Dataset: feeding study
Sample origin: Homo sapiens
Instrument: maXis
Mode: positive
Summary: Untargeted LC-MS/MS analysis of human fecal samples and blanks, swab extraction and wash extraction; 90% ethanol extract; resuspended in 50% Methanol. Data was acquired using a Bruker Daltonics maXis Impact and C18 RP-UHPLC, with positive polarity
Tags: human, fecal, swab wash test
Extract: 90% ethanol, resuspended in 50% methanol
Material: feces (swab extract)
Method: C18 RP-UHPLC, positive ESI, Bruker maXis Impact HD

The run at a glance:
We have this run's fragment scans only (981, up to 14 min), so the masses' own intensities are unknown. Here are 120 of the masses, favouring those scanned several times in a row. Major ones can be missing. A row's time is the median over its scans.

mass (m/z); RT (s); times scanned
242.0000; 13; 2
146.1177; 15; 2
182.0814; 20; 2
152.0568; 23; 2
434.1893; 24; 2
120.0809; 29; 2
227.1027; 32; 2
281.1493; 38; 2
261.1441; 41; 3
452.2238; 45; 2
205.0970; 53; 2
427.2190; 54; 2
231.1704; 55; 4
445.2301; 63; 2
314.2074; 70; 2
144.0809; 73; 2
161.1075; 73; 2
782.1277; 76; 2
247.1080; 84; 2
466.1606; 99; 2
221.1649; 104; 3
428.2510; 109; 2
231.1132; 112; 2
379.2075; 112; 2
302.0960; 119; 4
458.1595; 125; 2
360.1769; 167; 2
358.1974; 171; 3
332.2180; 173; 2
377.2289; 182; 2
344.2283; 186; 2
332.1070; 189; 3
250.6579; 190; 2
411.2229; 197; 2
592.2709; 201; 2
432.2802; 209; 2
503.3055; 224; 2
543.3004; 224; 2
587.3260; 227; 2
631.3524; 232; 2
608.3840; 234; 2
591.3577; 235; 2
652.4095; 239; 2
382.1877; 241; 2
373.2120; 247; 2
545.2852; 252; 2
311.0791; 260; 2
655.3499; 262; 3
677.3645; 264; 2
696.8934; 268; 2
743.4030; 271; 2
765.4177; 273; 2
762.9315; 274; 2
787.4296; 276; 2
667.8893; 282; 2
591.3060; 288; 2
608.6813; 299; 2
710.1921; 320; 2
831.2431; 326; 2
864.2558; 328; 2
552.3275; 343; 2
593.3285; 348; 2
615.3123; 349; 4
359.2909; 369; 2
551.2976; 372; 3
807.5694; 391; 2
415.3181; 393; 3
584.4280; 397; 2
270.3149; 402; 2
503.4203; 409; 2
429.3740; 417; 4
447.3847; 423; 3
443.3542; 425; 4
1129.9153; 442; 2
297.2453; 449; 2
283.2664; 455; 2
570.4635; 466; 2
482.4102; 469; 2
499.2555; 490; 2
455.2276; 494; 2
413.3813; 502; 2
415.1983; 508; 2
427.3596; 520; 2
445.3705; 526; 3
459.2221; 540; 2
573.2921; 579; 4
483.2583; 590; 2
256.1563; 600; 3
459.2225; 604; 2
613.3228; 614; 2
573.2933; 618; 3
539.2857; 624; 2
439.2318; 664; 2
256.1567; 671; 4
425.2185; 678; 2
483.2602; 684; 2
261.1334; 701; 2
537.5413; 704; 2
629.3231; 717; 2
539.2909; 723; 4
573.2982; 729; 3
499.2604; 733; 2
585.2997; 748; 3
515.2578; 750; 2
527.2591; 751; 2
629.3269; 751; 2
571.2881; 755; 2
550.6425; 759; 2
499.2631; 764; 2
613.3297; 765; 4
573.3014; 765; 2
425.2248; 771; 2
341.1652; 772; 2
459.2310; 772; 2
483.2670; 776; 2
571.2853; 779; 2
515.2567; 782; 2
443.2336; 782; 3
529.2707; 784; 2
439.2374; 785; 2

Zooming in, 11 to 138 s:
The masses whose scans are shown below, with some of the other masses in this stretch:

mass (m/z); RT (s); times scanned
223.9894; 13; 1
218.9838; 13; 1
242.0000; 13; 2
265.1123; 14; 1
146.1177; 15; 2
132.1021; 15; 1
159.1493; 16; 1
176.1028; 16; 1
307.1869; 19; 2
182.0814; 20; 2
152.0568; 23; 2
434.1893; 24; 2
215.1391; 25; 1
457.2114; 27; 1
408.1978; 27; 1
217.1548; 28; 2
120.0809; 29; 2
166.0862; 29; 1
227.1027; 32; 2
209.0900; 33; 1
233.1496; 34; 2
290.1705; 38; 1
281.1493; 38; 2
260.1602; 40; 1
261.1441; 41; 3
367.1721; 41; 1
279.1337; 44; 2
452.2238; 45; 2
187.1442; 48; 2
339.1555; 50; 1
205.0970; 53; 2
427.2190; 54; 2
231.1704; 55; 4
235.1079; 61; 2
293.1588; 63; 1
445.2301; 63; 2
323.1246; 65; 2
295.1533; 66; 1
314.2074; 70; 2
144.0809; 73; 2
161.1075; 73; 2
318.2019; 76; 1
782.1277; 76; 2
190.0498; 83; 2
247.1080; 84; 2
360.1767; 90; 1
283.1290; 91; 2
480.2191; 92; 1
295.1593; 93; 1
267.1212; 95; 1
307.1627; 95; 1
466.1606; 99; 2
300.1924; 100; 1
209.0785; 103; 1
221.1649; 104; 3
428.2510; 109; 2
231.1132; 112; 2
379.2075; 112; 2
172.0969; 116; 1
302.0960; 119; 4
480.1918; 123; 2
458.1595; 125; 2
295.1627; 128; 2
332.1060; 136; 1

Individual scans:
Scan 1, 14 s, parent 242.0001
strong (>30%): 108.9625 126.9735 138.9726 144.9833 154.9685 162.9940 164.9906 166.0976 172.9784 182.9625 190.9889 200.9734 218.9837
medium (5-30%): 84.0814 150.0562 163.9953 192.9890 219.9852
Likely inorganic or metal-containing ion. (p = 0.80)

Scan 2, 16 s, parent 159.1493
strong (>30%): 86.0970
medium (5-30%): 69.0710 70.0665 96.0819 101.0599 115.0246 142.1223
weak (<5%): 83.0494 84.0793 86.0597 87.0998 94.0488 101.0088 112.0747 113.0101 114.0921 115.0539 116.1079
Ion C8H19N2O+, likely [M+H]+ of C8H18N2O; structure open. (p = 0.80). Likely class: Carboxylic acids and derivatives.
Structure candidates for C8H18N2O [M+H]+, most likely first: C3:0 Cadaverine, CCC(=O)NCCCCCN: 6%; CC(=O)CNCCCCCN (in silico): 4%; not listed: 90%
Peak assignments: m/z 69.0710 C5H9+ (loss of C3H10N2O); m/z 83.0494 C5H7O+; m/z 86.0970 C5H12N+ (loss of C3H7NO); m/z 96.0819 C6H10N+; m/z 142.1223 C8H16NO+ (loss of NH3)

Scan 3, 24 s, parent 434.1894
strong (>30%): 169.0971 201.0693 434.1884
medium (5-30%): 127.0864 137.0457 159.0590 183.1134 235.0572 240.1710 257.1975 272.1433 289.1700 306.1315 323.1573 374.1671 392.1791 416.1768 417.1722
Ion C17H32N5O4S2+, likely [M+H]+ of C17H31N5O4S2; structure open. (p = 0.84). Likely class: Carboxylic acids and derivatives.
Peak assignments: m/z 127.0864 C6H11N2O+; m/z 159.0590 C6H11N2OS+; m/z 169.0971 C8H13N2O2+; m/z 183.1134 C9H15N2O2+; m/z 240.1710 C12H22N3O2+ (loss of C5H10N2O2S2); m/z 257.1975 C12H25N4O2+ (loss of C5H7NO2S2); m/z 272.1433 C12H22N3O2S+ (loss of C5H10N2O2S); m/z 289.1700 C12H25N4O2S+ (loss of C5H7NO2S); m/z 306.1315 C12H24N3O2S2+ (loss of C5H8N2O2); m/z 323.1573 C12H27N4O2S2+ (loss of C5H5NO2); m/z 374.1671 C15H28N5O2S2+ (loss of C2H4O2); m/z 392.1791 C15H30N5O3S2+ (loss of C2H2O); m/z 416.1768 C17H30N5O3S2+ (loss of H2O); m/z 434.1884 C17H32N5O4S2+ precursor

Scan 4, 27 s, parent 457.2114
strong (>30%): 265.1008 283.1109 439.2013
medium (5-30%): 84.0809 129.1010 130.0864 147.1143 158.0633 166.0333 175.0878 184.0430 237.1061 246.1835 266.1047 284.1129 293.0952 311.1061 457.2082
Formula candidates: C20H33N4O6S+, score 0.17. Losses from the precursor: H2O to 439.2013. By mass alone: 84.0809 C5H10N+.

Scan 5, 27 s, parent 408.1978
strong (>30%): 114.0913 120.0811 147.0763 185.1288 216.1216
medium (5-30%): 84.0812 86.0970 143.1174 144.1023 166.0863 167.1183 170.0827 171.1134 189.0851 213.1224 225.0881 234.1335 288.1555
By mass alone: 120.0811 C8H10N+, 86.0970 C5H12N+, 84.0812 C5H10N+.

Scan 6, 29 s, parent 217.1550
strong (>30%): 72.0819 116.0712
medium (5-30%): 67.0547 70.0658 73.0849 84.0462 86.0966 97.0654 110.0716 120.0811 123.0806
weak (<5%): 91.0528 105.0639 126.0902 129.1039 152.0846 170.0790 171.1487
Ion C10H21N2O3+, likely [M+H]+ of C10H20N2O3; structure open. (p = 0.90). Likely class: Carboxylic acids and derivatives. This scan alone may not settle the call.
Peak assignments: m/z 67.0547 C5H7+ (loss of C5H14N2O3); m/z 70.0658 C4H8N+ (loss of C6H13NO3); m/z 72.0819 C4H10N+ (loss of C6H11NO3); m/z 86.0966 C5H12N+ (loss of C5H9NO3); m/z 97.0654 C6H9O+ (loss of C4H12N2O2); m/z 116.0712 C5H10NO2+ (loss of C5H11NO); m/z 120.0811 C8H10N+; m/z 123.0806 C8H11O+; m/z 126.0902 C7H12NO+ (loss of C3H9NO2)

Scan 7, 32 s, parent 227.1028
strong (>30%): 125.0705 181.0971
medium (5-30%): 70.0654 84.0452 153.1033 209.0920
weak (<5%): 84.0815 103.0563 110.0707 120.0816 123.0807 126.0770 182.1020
[M+H]+ of C10H14N2O4; a weak lead is Cyclo(Pro-Glu), O=C(O)CCC1NC(=O)C2CCCN2C1=O or something close to it. (p = 0.53). Likely class: Carboxylic acids and derivatives.
Peak assignments: m/z 70.0654 C4H8N+ (loss of C6H7NO4); m/z 84.0452 C4H6NO+ (loss of C6H9NO3); m/z 120.0816 C8H10N+ (loss of C2H5NO4); m/z 125.0705 C6H9N2O+ (loss of C4H6O3); m/z 153.1033 C8H13N2O+ (loss of C2H2O3); m/z 181.0971 C9H13N2O2+ (loss of CH2O2); m/z 209.0920 C10H13N2O3+ (loss of H2O)

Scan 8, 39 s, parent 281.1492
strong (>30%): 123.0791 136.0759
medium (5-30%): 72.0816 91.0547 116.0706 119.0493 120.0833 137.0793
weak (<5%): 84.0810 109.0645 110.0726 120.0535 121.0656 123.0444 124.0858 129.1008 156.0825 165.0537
[M+H]+ of C14H20N2O4; a weak lead is Tyrosyl-Valine, CC(C)C(NC(=O)C(N)Cc1ccc(O)cc1)C(=O)O or something close to it. (p = 0.52). Likely class: Carboxylic acids and derivatives.
Peak assignments: m/z 72.0816 C4H10N+; m/z 91.0547 C7H7+ (loss of C7H14N2O4); m/z 116.0706 C5H10NO2+ (loss of C9H11NO2); m/z 119.0493 C8H7O+ (loss of C6H14N2O3); m/z 136.0759 C8H10NO+ (loss of C6H11NO3); m/z 165.0537 C9H9O3+ (loss of C5H12N2O)

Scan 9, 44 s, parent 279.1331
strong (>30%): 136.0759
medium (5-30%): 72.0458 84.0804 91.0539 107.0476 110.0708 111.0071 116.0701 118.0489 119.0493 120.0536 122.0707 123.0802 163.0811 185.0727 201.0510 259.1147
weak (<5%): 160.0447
Ion C14H19N2O4+, likely [M+H]+ of C14H18N2O4; structure open. (p = 0.80). Likely class: Carboxylic acids and derivatives.
Peak assignments: m/z 84.0804 C5H10N+ (loss of C9H9NO4); m/z 91.0539 C7H7+ (loss of C7H12N2O4); m/z 111.0071 C5H3O3+ (loss of C9H16N2O); m/z 116.0701 C5H10NO2+ (loss of C9H9NO2); m/z 118.0489 C4H8NO3+ (loss of C10H11NO); m/z 119.0493 C8H7O+ (loss of C6H12N2O3); m/z 123.0802 C8H11O+ (loss of C6H8N2O3); m/z 136.0759 C8H10NO+ (loss of C6H9NO3)

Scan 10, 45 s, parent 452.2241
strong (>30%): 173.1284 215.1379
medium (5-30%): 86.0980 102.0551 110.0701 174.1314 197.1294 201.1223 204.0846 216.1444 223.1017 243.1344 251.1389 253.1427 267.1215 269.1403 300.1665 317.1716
By mass alone: 102.0551 C4H8NO2+.

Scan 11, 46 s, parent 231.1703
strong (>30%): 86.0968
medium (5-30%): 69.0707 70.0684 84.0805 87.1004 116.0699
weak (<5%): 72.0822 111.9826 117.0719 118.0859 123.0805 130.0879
[M+H]+ of C11H22N2O3; a weak lead is H-Ile-Val-OH, CCC(C)C(N)C(=O)NC(C(=O)O)C(C)C or something close to it. (p = 0.58). Likely class: Carboxylic acids and derivatives.
Structure candidates for C11H22N2O3 [M+H]+, most likely first: H-Ile-Val-OH, CCC(C)C(N)C(=O)NC(C(=O)O)C(C)C: 11%; Leucylvaline, CC(C)CC(N)C(=O)NC(C(=O)O)C(C)C: 9%; not listed: 80%
Peak assignments: m/z 69.0707 C5H9+ (loss of C6H14N2O3); m/z 84.0805 C5H10N+ (loss of C6H13NO3); m/z 86.0968 C5H12N+ (loss of C6H11NO3); m/z 116.0699 C5H10NO2+ (loss of C6H13NO)

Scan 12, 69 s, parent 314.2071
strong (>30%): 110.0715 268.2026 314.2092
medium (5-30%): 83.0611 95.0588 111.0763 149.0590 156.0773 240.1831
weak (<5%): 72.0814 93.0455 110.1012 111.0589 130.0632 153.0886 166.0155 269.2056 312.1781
Composition C15H28N3O4+; not identified further. (p = 0.99).
Peak assignments: m/z 72.0814 C4H10N+; m/z 83.0611 C4H7N2+; m/z 93.0455 C5H5N2+; m/z 110.0715 C5H8N3+; m/z 149.0590 C9H9O2+; m/z 156.0773 C6H10N3O2+ (loss of C9H18O2); m/z 268.2026 C14H26N3O2+ (loss of CH2O2); m/z 314.2092 C15H28N3O4+ precursor

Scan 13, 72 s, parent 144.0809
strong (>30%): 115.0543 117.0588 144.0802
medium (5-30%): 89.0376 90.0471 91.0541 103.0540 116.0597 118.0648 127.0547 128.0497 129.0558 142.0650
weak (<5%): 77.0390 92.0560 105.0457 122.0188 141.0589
Composition C10H10N+; not identified further. (p = 1.00). Likely class: Indoles and derivatives.
Peak assignments: m/z 77.0390 C6H5+ (loss of C4H5N); m/z 89.0376 C7H5+ (loss of C3H5N); m/z 91.0541 C7H7+ (loss of C3H3N); m/z 103.0540 C8H7+ (loss of C2H3N); m/z 115.0543 C9H7+ (loss of CH3N); m/z 127.0547 C10H7+ (loss of NH3); m/z 128.0497 C9H6N+ (loss of CH4); m/z 144.0802 C10H10N+ precursor

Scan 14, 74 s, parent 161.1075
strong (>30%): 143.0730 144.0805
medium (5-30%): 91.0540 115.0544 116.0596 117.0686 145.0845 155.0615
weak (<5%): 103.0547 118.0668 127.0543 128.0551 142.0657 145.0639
[M+H]+ of C10H12N2, probably Tryptamine, NCCc1c[nH]c2ccccc12. (p = 0.83). Likely class: Indoles and derivatives.
Structure candidates for C10H12N2 [M+H]+, most likely first: Tryptamine, NCCc1c[nH]c2ccccc12: 83%; not listed: 17%
Peak assignments: m/z 91.0540 C7H7+ (loss of C3H6N2); m/z 115.0544 C9H7+ (loss of CH6N2); m/z 117.0686 C9H9+ (loss of CH4N2); m/z 144.0805 C10H10N+ (loss of NH3)

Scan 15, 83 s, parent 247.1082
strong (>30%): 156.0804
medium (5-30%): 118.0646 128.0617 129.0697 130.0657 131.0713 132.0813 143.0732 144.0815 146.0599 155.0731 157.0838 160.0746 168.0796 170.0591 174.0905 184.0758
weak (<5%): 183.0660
Ion C13H15N2O3+, likely [M+H]+ of C13H14N2O3; structure open. (p = 0.98).
Structure candidates for C13H14N2O3 [M+H]+, most likely first: O=C(O)C1Cc2c([nH]c3ccccc23)C(CO)N1: 38%; 3-(2-acetyl-1H-indol-3-yl)-2-aminopropanoic acid, CC(=O)c1[nH]c2ccccc2c1CC(N)C(=O)O: 4%; 3-(3-acetylindol-3-yl)-2-aminopropanoic acid, CC(=O)C1(CC(N)C(=O)O)C=Nc2ccccc21: 3%; not listed: 55%
Peak assignments: m/z 118.0646 C8H8N+ (loss of C5H7NO3); m/z 129.0697 C10H9+ (loss of C3H6N2O3); m/z 130.0657 C9H8N+ (loss of C4H7NO3); m/z 132.0813 C9H10N+ (loss of C4H5NO3); m/z 144.0815 C10H10N+ (loss of C3H5NO3); m/z 146.0599 C9H8NO+ (loss of C4H7NO2); m/z 156.0804 C11H10N+ (loss of C2H5NO3); m/z 160.0746 C10H10NO+ (loss of C3H5NO2); m/z 168.0796 C12H10N+ (loss of CH5NO3); m/z 170.0591 C11H8NO+ (loss of C2H7NO2); m/z 174.0905 C11H12NO+ (loss of C2H3NO2); m/z 184.0758 C12H10NO+ (loss of CH5NO2)

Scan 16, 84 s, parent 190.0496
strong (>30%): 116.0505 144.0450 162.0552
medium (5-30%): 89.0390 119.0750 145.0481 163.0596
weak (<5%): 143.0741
[M+H]+ of C10H7NO3, probably Kynurenic acid, O=C(O)c1cc(=O)c2ccccc2[nH]1. (p = 0.79). Likely class: Quinolines and derivatives.
Structure candidates for C10H7NO3 [M+H]+, most likely first: Kynurenic acid, O=C(O)c1cc(=O)c2ccccc2[nH]1: 79%; 8-hydroxy-2-quinolinecarboxylic acid, O=C(O)c1ccc2cccc(O)c2n1: 5%; not listed: 16%
Peak assignments: m/z 89.0390 C7H5+ (loss of C3H3NO3); m/z 116.0505 C8H6N+ (loss of C2H2O3); m/z 144.0450 C9H6NO+ (loss of CH2O2); m/z 162.0552 C9H8NO2+ (loss of CO)

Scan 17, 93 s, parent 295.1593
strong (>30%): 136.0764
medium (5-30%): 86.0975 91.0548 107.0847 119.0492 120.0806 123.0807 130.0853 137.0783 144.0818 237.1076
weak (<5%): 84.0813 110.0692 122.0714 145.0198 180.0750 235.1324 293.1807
By mass alone: 144.0818 C10H10N+, 136.0764 C8H10NO+, 120.0806 C8H10N+, 91.0548 C7H7+, 86.0975 C5H12N+.

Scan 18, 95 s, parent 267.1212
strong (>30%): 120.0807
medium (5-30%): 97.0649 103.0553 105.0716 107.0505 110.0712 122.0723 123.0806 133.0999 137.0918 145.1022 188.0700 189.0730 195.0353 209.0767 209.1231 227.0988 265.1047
By mass alone: 120.0807 C8H10N+, 103.0553 C8H7+.

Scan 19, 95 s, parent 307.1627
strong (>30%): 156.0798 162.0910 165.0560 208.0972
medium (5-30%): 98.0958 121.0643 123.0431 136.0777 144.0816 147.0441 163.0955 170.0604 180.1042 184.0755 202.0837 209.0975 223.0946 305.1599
By mass alone: 98.0958 C6H12N+.

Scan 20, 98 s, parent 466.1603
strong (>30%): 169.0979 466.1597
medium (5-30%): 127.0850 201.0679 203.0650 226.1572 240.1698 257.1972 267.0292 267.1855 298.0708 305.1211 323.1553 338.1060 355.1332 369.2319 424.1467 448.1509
Formula candidates: C19H29N3NaO7S+, score 0.13. Losses from the precursor: H2O to 448.1509.

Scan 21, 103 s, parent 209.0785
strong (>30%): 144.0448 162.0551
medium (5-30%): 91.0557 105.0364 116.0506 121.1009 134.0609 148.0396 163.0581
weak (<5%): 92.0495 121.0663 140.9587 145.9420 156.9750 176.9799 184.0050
Not annotated.

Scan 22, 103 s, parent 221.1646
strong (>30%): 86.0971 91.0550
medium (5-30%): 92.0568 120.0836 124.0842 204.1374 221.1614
Ion C13H21N2O+, likely [M+H]+ of C13H20N2O; structure open. (p = 0.99). Likely class: Benzene and substituted derivatives.
Structure candidates for C13H20N2O [M+H]+, most likely first: N-(5-aminopentyl)-2-phenylacetamide, NCCCCCNC(=O)Cc1ccccc1 (in silico): 22%; not listed: 78%
Peak assignments: m/z 86.0971 C5H12N+ (loss of C8H9NO); m/z 91.0550 C7H7+ (loss of C6H14N2O); m/z 204.1374 C13H18NO+ (loss of NH3)

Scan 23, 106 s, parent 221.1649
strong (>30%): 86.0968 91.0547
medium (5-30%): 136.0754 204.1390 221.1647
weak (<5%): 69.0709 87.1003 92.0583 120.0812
Ion C13H21N2O+, likely [M+H]+ of C13H20N2O; structure open. (p = 0.99). Likely class: Benzene and substituted derivatives.
Structure candidates for C13H20N2O [M+H]+, most likely first: N-(5-aminopentyl)-2-phenylacetamide, NCCCCCNC(=O)Cc1ccccc1 (in silico): 22%; not listed: 78%
Peak assignments: m/z 86.0968 C5H12N+ (loss of C8H9NO); m/z 91.0547 C7H7+ (loss of C6H14N2O); m/z 136.0754 C8H10NO+ (loss of C5H11N); m/z 204.1390 C13H18NO+ (loss of NH3); m/z 221.1647 C13H21N2O+ precursor

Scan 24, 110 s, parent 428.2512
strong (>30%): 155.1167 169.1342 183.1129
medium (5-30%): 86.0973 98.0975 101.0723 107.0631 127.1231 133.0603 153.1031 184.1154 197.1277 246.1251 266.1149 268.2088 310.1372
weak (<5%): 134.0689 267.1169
Ion C19H34N5O6+, likely [M+H]+ of C19H33N5O6; structure open. (p = 0.86). Likely class: Carboxylic acids and derivatives.
Peak assignments: m/z 86.0973 C5H12N+; m/z 98.0975 C6H12N+; m/z 127.1231 C7H15N2+; m/z 133.0603 C4H9N2O3+; m/z 153.1031 C8H13N2O+; m/z 169.1342 C9H17N2O+; m/z 183.1129 C9H15N2O2+; m/z 197.1277 C10H17N2O2+; m/z 310.1372 C14H20N3O5+ (loss of C5H14N2O)

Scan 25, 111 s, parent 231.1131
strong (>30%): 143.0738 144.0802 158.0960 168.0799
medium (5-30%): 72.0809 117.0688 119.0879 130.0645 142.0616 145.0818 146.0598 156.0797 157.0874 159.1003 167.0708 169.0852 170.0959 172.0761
C13H14N2O2, [M+H]+: Tetrahydroharman-3-carboxylic acid or an isomer (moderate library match). CC1NC(C(=O)O)Cc2c1[nH]c1ccccc21. Belongs to Harmala alkaloids.
Peak assignments: m/z 117.0688 C9H9+ (loss of C4H6N2O2); m/z 130.0645 C9H8N+ (loss of C4H7NO2); m/z 144.0802 C10H10N+ (loss of C3H5NO2); m/z 146.0598 C9H8NO+ (loss of C4H7NO); m/z 156.0797 C11H10N+ (loss of C2H5NO2); m/z 158.0960 C11H12N+ (loss of C2H3NO2); m/z 168.0799 C12H10N+ (loss of CH5NO2); m/z 170.0959 C12H12N+ (loss of CH3NO2)

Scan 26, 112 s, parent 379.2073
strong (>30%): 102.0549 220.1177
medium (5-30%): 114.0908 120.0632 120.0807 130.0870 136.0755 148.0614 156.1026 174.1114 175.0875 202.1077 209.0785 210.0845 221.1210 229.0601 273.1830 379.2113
Formula candidates: C16H31N2O8+, score 0.14. By mass alone: 156.1026 C8H14NO2+, 130.0870 C6H12NO2+, 120.0807 C8H10N+, 102.0549 C4H8NO2+.

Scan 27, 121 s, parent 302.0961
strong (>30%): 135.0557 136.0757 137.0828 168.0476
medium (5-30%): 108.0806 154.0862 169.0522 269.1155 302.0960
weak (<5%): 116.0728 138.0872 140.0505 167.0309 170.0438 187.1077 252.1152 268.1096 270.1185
Tentatively Cc1c[nH]c(CSc2nc3ccc(O)cc3[nH]2)c(C)c1=O (C15H15N3O2S, [M+H]+). (p = 0.57). Likely class: Benzimidazoles.
Structure candidates for C15H15N3O2S [M+H]+, most likely first: Cc1c[nH]c(CSc2nc3ccc(O)cc3[nH]2)c(C)c1=O: 57%; COc1ccnc(CSc2nc3c(O)cccc3[nH]2)c1C (in silico): 4%; not listed: 39%
Peak assignments: m/z 108.0806 C7H10N+ (loss of C8H6N2O2S); m/z 135.0557 C7H7N2O+ (loss of C8H9NOS); m/z 136.0757 C8H10NO+ (loss of C7H6N2OS); m/z 154.0862 C8H12NO2+ (loss of C7H4N2S); m/z 168.0476 C8H10NOS+ (loss of C7H6N2O); m/z 302.0960 C15H16N3O2S+ precursor

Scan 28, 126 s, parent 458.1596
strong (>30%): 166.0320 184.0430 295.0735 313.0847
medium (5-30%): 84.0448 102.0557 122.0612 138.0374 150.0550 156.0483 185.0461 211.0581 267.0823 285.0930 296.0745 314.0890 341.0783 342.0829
Ion formula probably C19H28N3O8S+. (p = 0.60).
Peak assignments: m/z 84.0448 C4H6NO+; m/z 102.0557 C4H8NO2+; m/z 122.0612 C7H8NO+; m/z 138.0374 C7H8NS+; m/z 150.0550 C8H8NO2+; m/z 156.0483 C7H10NOS+; m/z 166.0320 C8H8NOS+; m/z 184.0430 C8H10NO2S+; m/z 211.0581 C14H11S+; m/z 285.0930 C17H17O2S+; m/z 313.0847 C13H17N2O5S+ (loss of C6H11NO3); m/z 341.0783 C14H17N2O6S+ (loss of C5H11NO2)

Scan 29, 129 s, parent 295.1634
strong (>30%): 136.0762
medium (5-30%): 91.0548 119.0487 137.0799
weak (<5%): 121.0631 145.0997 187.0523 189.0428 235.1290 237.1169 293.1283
Tentative: H-Tyr-Leu-OH (C15H22N2O4, [M+H]+), CC(C)CC(NC(=O)C(N)Cc1ccc(O)cc1)C(=O)O, or a close isomer. Ambiguous: H-Tyr-Ile-OH (CCC(C)C(NC(=O)C(N)Cc1ccc(O)cc1)C(=O)O) fits too. Compound class: Carboxylic acids and derivatives.
Peak assignments: m/z 91.0548 C7H7+; m/z 119.0487 C8H7O+ (loss of C7H16N2O3); m/z 136.0762 C8H10NO+ (loss of C7H13NO3)

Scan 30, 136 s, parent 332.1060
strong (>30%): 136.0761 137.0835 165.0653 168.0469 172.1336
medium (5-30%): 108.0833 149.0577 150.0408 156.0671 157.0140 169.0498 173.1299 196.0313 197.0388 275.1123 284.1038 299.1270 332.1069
Ion C16H18N3O3S+, likely [M+H]+ of C16H17N3O3S; structure open. (p = 0.83). Likely class: Benzimidazoles.
Structure candidates for C16H17N3O3S [M+H]+, most likely first: COc1ccc2nc(SCc3[nH]cc(C)c(=O)c3C)[nH]c2c1O (in silico): 14%; not listed: 86%
Peak assignments: m/z 136.0761 C8H10NO+ (loss of C8H8N2O2S); m/z 165.0653 C8H9N2O2+ (loss of C8H9NOS); m/z 168.0469 C8H10NOS+ (loss of C8H8N2O2); m/z 197.0388 C8H9N2O2S+ (loss of C8H9NO); m/z 284.1038 C15H14N3O3+ (loss of CH4S); m/z 332.1069 C16H18N3O3S+ precursor

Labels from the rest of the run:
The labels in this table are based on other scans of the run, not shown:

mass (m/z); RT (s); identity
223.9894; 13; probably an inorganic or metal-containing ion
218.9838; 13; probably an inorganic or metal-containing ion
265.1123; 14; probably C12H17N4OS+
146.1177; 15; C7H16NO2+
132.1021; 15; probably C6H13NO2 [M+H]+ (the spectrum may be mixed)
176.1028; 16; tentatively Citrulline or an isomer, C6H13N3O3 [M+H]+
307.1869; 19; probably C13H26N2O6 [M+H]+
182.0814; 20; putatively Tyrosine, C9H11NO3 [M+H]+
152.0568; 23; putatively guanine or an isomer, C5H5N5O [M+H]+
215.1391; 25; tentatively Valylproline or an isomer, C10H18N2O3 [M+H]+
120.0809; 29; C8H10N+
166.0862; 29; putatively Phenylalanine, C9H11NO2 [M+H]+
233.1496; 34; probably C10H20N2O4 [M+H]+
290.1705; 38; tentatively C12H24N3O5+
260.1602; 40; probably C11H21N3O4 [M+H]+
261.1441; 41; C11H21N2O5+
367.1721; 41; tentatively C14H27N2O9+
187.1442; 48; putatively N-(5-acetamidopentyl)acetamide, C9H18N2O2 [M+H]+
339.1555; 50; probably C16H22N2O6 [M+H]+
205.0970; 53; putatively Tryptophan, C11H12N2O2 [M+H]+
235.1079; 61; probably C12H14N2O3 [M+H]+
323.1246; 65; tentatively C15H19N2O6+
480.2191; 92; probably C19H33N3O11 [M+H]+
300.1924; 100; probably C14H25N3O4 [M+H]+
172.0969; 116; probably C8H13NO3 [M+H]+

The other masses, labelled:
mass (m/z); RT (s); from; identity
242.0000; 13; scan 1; probably an inorganic or metal-containing ion
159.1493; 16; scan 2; probably C8H18N2O [M+H]+
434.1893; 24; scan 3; probably C17H31N5O4S2 [M+H]+
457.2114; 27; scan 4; unassigned
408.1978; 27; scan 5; unassigned
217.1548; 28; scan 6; probably C10H20N2O3 [M+H]+
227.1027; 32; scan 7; tentatively Cyclo(Pro-Glu) or an isomer, C10H14N2O4 [M+H]+
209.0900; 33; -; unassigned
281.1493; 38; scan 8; tentatively Tyrosyl-Valine or an isomer, C14H20N2O4 [M+H]+
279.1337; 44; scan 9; probably C14H18N2O4 [M+H]+
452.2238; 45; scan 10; unassigned
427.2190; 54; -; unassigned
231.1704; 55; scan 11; tentatively H-Ile-Val-OH or an isomer, C11H22N2O3 [M+H]+
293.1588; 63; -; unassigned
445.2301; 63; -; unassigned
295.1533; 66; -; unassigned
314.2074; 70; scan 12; C15H28N3O4+
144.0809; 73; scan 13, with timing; probably [M+H-NH3]+ of the molecule that gives 161.1075 (likely Tryptamine)
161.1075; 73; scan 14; likely Tryptamine, C10H12N2 [M+H]+
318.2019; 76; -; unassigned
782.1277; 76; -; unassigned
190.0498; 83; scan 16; likely Kynurenic acid, C10H7NO3 [M+H]+
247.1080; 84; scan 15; probably C13H14N2O3 [M+H]+
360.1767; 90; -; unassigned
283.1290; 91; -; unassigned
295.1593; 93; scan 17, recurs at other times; unassigned (perhaps background, or a peak's tail)
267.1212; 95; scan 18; unassigned
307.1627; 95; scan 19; unassigned
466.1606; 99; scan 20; unassigned
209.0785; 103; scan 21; unassigned
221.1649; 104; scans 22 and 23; probably C13H20N2O [M+H]+
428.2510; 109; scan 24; probably C19H33N5O6 [M+H]+
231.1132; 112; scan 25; tentatively Tetrahydroharman-3-carboxylic acid or an isomer, C13H14N2O2 [M+H]+
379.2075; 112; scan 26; unassigned
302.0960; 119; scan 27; tentatively Cc1c[nH]c(CSc2nc3ccc(O)cc3[nH]2)c(C)c1=O, C15H15N3O2S [M+H]+
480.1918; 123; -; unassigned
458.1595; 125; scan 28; tentatively C19H28N3O8S+
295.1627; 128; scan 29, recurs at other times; tentatively H-Tyr-Leu-OH or an isomer, C15H22N2O4 [M+H]+ (perhaps background, or a peak's tail)
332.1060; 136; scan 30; probably C16H17N3O3S [M+H]+

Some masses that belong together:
- At 73 s, 2 masses probably come from one molecule, likely Tryptamine (C10H12N2): 161.1075 [M+H]+ and 144.0809 [M+H-NH3]+.